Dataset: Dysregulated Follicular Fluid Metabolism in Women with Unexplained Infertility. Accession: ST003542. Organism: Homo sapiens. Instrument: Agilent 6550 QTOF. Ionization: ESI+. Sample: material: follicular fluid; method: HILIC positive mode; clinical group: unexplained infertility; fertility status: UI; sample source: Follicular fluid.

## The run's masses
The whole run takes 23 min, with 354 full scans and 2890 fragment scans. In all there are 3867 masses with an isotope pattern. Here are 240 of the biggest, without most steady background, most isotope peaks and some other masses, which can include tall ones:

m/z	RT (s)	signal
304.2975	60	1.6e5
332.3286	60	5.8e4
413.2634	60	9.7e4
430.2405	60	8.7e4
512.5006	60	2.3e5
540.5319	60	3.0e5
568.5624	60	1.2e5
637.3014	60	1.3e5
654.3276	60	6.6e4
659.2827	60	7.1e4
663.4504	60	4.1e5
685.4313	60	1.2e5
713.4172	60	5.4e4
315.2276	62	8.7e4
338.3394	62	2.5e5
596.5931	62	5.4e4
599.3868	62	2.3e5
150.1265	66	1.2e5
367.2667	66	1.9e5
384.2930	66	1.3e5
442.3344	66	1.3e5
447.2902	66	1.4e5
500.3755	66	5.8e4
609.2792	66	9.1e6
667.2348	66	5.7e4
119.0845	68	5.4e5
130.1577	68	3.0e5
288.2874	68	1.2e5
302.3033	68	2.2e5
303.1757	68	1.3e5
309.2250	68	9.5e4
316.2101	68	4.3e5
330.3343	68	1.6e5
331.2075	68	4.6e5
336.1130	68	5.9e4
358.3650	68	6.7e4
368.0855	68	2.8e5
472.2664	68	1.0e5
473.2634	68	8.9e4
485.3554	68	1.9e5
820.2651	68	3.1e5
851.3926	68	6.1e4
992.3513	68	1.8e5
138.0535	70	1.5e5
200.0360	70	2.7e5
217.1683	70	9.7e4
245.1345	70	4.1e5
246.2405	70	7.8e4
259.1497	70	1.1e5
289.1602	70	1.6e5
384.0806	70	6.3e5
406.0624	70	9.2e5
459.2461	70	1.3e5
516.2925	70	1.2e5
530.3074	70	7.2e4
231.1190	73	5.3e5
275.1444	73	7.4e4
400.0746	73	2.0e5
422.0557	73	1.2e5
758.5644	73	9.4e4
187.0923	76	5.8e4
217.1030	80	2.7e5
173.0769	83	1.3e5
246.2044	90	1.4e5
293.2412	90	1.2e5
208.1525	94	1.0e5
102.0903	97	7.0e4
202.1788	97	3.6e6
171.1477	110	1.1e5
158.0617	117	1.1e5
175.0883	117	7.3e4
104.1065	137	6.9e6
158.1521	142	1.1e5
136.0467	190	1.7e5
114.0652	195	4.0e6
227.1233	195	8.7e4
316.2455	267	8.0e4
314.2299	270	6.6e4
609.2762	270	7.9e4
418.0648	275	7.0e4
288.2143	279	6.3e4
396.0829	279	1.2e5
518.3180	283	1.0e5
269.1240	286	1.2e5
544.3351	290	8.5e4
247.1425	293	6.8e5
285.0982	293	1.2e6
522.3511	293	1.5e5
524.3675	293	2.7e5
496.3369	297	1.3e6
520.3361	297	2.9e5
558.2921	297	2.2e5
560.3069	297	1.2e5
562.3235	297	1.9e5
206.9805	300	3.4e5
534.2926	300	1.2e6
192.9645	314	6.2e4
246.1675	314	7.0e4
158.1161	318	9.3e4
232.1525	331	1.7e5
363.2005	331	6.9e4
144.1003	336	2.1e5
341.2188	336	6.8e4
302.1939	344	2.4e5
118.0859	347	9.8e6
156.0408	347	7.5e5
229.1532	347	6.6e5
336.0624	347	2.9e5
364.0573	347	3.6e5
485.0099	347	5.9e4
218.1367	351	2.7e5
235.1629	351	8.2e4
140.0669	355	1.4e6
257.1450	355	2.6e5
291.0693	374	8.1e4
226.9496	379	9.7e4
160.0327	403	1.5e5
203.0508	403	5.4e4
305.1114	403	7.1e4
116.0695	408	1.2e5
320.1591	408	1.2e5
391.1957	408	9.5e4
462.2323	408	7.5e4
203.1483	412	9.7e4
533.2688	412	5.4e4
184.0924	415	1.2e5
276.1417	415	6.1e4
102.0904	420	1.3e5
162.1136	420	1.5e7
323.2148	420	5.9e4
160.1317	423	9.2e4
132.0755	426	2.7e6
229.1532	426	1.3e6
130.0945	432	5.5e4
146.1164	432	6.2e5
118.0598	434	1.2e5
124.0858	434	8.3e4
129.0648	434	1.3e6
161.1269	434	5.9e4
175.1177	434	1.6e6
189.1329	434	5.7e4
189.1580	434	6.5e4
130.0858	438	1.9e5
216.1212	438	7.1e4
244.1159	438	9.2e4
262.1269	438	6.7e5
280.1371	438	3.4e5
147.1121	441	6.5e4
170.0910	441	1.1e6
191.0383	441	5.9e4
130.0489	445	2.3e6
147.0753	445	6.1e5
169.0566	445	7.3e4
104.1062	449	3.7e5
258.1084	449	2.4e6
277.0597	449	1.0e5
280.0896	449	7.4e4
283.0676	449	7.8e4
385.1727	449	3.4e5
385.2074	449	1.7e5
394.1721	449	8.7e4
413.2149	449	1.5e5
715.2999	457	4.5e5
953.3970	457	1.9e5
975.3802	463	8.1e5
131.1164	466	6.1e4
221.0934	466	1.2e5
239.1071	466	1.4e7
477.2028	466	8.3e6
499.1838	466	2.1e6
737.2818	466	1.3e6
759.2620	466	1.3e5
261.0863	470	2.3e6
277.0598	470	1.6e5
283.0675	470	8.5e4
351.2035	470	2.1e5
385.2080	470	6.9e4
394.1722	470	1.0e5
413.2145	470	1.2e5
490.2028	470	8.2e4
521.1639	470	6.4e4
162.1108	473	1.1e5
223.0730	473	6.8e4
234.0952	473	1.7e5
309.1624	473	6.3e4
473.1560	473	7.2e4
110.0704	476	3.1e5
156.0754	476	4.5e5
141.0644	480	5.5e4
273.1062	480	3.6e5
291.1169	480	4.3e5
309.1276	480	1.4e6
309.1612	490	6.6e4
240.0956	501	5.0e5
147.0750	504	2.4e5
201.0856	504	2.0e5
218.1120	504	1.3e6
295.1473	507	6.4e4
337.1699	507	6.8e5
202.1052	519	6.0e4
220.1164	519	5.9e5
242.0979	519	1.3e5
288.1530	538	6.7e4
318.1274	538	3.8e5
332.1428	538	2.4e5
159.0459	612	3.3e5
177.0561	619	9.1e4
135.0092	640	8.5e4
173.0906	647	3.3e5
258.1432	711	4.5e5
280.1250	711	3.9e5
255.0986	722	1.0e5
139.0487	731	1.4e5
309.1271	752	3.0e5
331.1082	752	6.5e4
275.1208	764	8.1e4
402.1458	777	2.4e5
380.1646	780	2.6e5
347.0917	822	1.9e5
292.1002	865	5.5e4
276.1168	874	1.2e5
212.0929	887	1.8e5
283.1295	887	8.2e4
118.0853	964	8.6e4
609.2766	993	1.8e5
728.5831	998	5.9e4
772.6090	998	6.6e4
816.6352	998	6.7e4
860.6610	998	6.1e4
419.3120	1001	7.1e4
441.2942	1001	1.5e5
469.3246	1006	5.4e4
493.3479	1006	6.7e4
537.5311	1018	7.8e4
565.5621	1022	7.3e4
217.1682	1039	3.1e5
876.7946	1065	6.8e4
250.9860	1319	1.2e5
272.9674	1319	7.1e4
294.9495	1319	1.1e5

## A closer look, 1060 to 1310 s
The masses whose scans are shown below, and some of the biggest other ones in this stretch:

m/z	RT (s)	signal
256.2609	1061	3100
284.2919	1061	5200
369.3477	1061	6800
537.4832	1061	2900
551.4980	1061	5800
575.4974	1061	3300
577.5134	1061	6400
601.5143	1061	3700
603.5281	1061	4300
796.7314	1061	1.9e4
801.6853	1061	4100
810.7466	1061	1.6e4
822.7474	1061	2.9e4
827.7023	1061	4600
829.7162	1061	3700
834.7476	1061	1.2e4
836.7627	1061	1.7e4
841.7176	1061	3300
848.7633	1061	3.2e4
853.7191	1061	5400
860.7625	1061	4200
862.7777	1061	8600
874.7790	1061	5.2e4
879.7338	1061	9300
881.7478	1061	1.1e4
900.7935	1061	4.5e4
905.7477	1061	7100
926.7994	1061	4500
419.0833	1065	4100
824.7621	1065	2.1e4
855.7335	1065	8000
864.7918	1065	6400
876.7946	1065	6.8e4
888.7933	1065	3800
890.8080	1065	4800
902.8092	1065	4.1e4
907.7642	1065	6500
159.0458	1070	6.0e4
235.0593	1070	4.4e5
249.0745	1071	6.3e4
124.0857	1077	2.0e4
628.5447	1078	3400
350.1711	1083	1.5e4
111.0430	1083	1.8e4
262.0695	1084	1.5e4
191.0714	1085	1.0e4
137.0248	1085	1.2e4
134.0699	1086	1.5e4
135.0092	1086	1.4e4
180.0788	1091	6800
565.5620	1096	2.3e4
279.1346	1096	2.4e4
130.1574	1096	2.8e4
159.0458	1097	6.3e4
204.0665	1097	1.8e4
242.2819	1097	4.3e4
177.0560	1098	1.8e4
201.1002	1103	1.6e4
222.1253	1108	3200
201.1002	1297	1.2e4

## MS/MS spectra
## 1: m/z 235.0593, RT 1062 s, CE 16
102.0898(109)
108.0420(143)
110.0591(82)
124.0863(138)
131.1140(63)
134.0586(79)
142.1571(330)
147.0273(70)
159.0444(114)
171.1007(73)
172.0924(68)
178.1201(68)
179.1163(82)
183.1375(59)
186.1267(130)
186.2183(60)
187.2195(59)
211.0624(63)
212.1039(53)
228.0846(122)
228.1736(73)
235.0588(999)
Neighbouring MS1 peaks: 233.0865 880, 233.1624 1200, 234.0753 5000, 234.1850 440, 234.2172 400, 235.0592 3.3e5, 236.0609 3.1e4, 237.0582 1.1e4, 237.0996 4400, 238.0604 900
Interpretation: Unknown.

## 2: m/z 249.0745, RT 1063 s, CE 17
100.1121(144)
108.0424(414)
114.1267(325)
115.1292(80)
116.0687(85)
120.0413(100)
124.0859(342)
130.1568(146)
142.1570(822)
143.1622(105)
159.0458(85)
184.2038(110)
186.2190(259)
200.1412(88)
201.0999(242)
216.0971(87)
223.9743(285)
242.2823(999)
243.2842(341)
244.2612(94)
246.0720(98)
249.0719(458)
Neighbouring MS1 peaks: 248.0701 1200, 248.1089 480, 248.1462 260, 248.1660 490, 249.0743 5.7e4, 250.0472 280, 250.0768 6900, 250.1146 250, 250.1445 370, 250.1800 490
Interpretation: By mass alone: 116.0687 C5H10NO2+, 100.1121 C6H14N+.

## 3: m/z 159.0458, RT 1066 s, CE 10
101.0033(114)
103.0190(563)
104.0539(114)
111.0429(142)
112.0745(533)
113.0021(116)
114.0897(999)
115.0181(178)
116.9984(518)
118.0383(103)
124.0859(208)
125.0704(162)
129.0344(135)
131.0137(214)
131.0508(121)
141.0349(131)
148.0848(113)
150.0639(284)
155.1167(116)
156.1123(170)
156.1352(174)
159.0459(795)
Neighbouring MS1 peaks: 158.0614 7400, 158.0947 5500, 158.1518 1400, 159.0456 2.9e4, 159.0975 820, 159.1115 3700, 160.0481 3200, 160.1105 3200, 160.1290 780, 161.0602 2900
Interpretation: Precursor loses C2H4 to 131.0137, CH2O to 129.0344, C3H6 to 116.9984, CH4S to 111.0429.

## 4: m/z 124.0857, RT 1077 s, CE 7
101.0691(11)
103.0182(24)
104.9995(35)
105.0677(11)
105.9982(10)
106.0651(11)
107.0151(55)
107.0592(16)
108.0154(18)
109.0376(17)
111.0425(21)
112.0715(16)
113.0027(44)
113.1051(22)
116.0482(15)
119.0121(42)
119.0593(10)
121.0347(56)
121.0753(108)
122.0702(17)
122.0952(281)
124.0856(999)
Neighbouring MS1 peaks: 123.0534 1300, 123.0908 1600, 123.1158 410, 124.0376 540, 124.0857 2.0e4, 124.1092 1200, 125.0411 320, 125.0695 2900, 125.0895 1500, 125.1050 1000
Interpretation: By mass alone: 107.0592 C6H7N2+.

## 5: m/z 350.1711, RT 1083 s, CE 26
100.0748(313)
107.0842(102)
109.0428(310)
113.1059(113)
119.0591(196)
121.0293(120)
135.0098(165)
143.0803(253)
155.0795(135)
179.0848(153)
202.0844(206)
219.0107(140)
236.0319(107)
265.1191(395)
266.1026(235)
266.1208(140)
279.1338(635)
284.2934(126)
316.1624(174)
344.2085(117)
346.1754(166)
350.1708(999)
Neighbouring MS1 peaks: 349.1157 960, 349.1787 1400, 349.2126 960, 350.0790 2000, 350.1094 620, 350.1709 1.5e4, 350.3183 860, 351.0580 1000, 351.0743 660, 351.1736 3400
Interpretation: By mass alone: 143.0803 C6H11N2O2+, 119.0591 C7H7N2+, 113.1059 C6H13N2+, 107.0842 C8H11+. Formula candidates: C14H28N3O5S+ 0.15.

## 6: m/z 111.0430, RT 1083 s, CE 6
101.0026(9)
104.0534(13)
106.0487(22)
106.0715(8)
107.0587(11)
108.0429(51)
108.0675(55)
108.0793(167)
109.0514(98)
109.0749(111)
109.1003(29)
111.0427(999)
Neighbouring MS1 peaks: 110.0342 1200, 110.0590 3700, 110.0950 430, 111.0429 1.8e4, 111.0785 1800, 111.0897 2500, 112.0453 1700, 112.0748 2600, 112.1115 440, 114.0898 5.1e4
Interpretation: Unassigned.

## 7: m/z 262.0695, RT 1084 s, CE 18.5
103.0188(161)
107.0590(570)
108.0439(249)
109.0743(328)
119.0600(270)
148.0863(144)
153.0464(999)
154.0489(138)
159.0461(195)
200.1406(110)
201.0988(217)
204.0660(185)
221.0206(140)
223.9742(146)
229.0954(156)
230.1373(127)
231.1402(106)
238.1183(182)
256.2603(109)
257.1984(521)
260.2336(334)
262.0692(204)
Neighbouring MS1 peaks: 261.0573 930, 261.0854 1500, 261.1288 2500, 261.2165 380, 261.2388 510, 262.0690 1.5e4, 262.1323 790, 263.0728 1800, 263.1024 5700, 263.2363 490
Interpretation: By mass alone: 109.0743 C6H9N2+, 108.0439 C6H6NO+, 107.0590 C6H7N2+.

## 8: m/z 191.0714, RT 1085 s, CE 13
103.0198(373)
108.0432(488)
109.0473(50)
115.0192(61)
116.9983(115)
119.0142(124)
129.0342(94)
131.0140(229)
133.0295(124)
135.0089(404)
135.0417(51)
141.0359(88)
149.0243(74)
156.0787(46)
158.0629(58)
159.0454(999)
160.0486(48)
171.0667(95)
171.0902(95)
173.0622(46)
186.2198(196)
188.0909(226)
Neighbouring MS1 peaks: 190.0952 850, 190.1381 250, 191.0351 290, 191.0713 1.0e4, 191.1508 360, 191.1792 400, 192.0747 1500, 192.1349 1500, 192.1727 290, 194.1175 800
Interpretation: Reads as iron adduct ion (FeC7H19O2+). (p = 0.95)

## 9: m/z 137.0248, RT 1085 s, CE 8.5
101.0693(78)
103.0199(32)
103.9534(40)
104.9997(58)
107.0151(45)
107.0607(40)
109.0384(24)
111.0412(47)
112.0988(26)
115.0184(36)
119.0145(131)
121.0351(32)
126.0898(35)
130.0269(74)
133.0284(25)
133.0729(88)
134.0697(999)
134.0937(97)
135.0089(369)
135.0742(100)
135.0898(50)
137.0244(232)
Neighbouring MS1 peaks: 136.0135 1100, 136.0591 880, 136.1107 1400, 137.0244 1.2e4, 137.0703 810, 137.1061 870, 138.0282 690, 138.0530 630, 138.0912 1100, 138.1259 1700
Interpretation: Ion formula probably C4H9O3S+. This scan alone may not settle the call. Much of the strong signal is not assigned to this ion.

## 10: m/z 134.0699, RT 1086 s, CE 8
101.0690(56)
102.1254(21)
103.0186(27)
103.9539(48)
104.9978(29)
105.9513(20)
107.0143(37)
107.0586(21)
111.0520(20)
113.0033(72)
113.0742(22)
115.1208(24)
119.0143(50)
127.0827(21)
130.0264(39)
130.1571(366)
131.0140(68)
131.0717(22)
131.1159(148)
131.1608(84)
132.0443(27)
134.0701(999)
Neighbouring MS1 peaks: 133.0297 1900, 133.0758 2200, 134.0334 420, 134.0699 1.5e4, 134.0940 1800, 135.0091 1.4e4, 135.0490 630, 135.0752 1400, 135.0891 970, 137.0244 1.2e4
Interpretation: By mass alone: 107.0586 C6H7N2+.

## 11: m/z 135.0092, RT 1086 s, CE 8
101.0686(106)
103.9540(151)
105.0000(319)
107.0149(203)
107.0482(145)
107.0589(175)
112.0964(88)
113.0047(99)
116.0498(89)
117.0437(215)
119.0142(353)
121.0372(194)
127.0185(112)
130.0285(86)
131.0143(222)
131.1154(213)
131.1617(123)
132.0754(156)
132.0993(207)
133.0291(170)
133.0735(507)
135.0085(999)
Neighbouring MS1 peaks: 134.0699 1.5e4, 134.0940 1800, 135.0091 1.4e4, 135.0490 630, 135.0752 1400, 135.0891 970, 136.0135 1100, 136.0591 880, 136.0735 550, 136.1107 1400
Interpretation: Precursor loses CO to 107.0149.

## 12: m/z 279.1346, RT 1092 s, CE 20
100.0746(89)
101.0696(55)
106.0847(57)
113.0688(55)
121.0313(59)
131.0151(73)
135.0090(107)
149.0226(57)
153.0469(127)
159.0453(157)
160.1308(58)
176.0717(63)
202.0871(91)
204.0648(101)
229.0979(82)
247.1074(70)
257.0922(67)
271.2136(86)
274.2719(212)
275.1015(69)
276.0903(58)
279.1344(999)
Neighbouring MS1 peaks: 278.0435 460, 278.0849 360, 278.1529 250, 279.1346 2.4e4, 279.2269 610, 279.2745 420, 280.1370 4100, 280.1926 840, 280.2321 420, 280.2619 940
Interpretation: Precursor loses CH4O to 247.1074. By mass alone: 106.0847 C4H12NO2+, 101.0696 C4H9N2O+.

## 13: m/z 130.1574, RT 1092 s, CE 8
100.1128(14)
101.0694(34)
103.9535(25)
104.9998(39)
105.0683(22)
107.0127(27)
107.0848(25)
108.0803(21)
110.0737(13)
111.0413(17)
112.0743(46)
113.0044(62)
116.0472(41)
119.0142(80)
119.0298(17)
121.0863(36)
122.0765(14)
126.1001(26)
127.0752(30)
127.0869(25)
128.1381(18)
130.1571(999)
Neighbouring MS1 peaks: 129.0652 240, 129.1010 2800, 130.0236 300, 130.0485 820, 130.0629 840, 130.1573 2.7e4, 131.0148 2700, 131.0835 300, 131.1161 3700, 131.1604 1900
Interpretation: Not annotated.

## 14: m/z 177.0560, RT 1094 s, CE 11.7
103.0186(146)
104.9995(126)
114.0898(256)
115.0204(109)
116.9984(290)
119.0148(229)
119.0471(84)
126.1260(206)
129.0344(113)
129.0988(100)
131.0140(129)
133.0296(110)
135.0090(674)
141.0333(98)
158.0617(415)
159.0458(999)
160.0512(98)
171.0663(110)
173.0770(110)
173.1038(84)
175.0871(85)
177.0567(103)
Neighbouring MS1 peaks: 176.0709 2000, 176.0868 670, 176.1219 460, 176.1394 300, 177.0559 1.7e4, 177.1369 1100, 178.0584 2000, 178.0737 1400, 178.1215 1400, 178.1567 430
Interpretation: Reads as aluminium adduct ion (AlC5H12NO4+). This scan alone may not settle the call. (p = 0.71)

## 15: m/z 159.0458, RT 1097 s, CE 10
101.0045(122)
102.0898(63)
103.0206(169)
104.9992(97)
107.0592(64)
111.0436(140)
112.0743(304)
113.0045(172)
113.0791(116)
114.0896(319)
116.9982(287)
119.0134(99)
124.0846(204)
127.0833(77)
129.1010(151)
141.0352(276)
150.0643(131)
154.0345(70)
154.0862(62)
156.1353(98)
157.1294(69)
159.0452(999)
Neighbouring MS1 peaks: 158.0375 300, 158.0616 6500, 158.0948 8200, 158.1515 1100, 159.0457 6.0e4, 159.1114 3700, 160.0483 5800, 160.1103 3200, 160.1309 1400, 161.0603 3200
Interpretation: Precursor loses H2O to 141.0352, C3H6 to 116.9982, C2H6O to 113.0045, CH4S to 111.0436. By mass alone: 111.0436 C6H7O2+.

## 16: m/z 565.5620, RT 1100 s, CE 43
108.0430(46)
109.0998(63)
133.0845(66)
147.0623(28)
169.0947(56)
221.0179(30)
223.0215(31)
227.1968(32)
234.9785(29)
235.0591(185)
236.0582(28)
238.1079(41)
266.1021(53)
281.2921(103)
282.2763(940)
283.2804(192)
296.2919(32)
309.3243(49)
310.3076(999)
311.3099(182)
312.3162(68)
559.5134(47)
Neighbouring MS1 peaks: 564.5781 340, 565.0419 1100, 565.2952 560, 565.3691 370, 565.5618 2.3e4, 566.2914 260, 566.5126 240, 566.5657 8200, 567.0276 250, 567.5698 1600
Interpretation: [M+H]+ of C36H72N2O2; a weak lead is N-[2-(hexadecanoylamino)ethyl]octadecanamide, CCCCCCCCCCCCCCCCCC(=O)NCCNC(=O)CCCCCCCCCCCCCCC or something close to it. (p = 0.65). Class: Fatty Acyls.
Fragment ions:
  m/z 108.0430 C6H6NO+
  m/z 109.0998 C8H13+
  m/z 281.2921 C18H37N2+
  m/z 282.2763 C18H36NO+
  m/z 309.3243 C20H41N2+
  m/z 310.3076 C20H40NO+

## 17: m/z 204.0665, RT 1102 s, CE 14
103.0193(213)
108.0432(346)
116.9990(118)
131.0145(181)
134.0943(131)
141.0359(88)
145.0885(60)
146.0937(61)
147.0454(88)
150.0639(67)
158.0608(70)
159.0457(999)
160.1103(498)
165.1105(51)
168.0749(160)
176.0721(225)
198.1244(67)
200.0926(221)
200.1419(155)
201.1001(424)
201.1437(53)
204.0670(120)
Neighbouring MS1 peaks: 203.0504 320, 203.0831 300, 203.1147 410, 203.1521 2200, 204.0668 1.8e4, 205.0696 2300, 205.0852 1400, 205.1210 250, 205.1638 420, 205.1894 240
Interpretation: Precursor loses CO to 176.0721, CH3NO to 159.0457.

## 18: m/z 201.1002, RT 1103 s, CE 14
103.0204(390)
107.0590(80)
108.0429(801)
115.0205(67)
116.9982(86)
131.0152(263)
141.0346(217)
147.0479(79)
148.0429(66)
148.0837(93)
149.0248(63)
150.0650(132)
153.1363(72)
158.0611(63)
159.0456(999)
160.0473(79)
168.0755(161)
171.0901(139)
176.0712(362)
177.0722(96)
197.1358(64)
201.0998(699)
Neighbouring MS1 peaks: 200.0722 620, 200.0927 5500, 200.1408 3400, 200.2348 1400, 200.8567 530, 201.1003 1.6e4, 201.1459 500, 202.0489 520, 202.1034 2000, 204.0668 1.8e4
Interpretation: Ion formula probably C12H13N2O+. The call may need more than this one scan.

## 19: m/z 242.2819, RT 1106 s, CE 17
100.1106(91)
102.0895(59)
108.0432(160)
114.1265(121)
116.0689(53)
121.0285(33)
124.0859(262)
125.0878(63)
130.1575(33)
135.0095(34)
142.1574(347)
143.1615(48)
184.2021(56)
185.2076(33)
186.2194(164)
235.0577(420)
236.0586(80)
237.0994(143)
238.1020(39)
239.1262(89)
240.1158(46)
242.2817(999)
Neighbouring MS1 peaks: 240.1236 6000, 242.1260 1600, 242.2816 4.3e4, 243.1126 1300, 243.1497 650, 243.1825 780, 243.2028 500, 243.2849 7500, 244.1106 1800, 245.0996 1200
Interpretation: Ion formula probably C16H36N+.

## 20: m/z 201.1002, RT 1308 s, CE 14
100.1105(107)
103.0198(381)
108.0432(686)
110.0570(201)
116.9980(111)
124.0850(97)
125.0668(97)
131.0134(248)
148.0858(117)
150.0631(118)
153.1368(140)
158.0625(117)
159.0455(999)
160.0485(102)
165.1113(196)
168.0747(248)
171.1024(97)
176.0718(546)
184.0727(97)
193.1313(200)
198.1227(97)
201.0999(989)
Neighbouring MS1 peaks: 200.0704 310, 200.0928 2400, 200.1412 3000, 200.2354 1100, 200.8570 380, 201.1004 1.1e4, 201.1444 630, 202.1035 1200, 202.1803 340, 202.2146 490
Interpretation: Ion formula probably C12H13N2O+. The call may need more than this one scan. Much of the strong signal is not assigned to this ion.

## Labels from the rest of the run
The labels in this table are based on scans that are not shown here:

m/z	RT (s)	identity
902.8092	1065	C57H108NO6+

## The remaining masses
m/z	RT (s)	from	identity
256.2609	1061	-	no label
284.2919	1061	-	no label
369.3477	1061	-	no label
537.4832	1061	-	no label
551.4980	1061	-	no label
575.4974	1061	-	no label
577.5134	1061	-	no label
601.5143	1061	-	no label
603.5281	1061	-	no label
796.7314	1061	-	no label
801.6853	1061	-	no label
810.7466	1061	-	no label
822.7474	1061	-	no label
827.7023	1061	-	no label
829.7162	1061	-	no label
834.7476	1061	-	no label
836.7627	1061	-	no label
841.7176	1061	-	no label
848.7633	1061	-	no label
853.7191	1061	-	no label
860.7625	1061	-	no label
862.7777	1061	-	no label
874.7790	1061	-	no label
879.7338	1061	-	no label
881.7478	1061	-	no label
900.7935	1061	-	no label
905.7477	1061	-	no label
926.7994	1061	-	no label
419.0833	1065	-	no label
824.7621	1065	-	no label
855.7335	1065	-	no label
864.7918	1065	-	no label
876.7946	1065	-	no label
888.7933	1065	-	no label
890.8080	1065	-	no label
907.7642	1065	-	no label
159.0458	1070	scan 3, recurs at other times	no label (perhaps background, or a peak's tail)
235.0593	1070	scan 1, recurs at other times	no label (perhaps background, or a peak's tail)
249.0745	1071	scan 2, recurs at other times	no label (perhaps background, or a peak's tail)
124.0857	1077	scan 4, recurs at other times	no label (perhaps background, or a peak's tail)
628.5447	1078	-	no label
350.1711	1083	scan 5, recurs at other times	no label (perhaps background, or a peak's tail)
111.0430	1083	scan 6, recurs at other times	no label (perhaps background, or a peak's tail)
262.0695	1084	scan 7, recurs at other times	no label (perhaps background, or a peak's tail)
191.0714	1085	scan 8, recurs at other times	probably an iron adduct ion (perhaps background, or a peak's tail)
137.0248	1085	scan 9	tentatively C4H9O3S+ (the spectrum may be mixed)
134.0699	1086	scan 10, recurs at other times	no label (perhaps background, or a peak's tail)
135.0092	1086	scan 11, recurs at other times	no label (perhaps background, or a peak's tail)
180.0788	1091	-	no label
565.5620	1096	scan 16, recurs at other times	tentatively N-[2-(hexadecanoylamino)ethyl]octadecanamide or an isomer, C36H72N2O2 [M+H]+, usually a lab contaminant (perhaps background, or a peak's tail)
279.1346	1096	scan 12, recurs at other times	no label (perhaps background, or a peak's tail)
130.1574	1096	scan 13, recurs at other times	no label (perhaps background, or a peak's tail)
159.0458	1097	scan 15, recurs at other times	no label (perhaps background, or a peak's tail)
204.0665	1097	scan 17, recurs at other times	no label (perhaps background, or a peak's tail)
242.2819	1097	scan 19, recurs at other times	tentatively C16H36N+ (perhaps background, or a peak's tail)
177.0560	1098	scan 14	probably an aluminium adduct ion
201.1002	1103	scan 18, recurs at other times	tentatively C12H13N2O+ (perhaps background, or a peak's tail)
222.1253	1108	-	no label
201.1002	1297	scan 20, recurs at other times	tentatively C12H13N2O+ (the spectrum may be mixed) (perhaps background, or a peak's tail)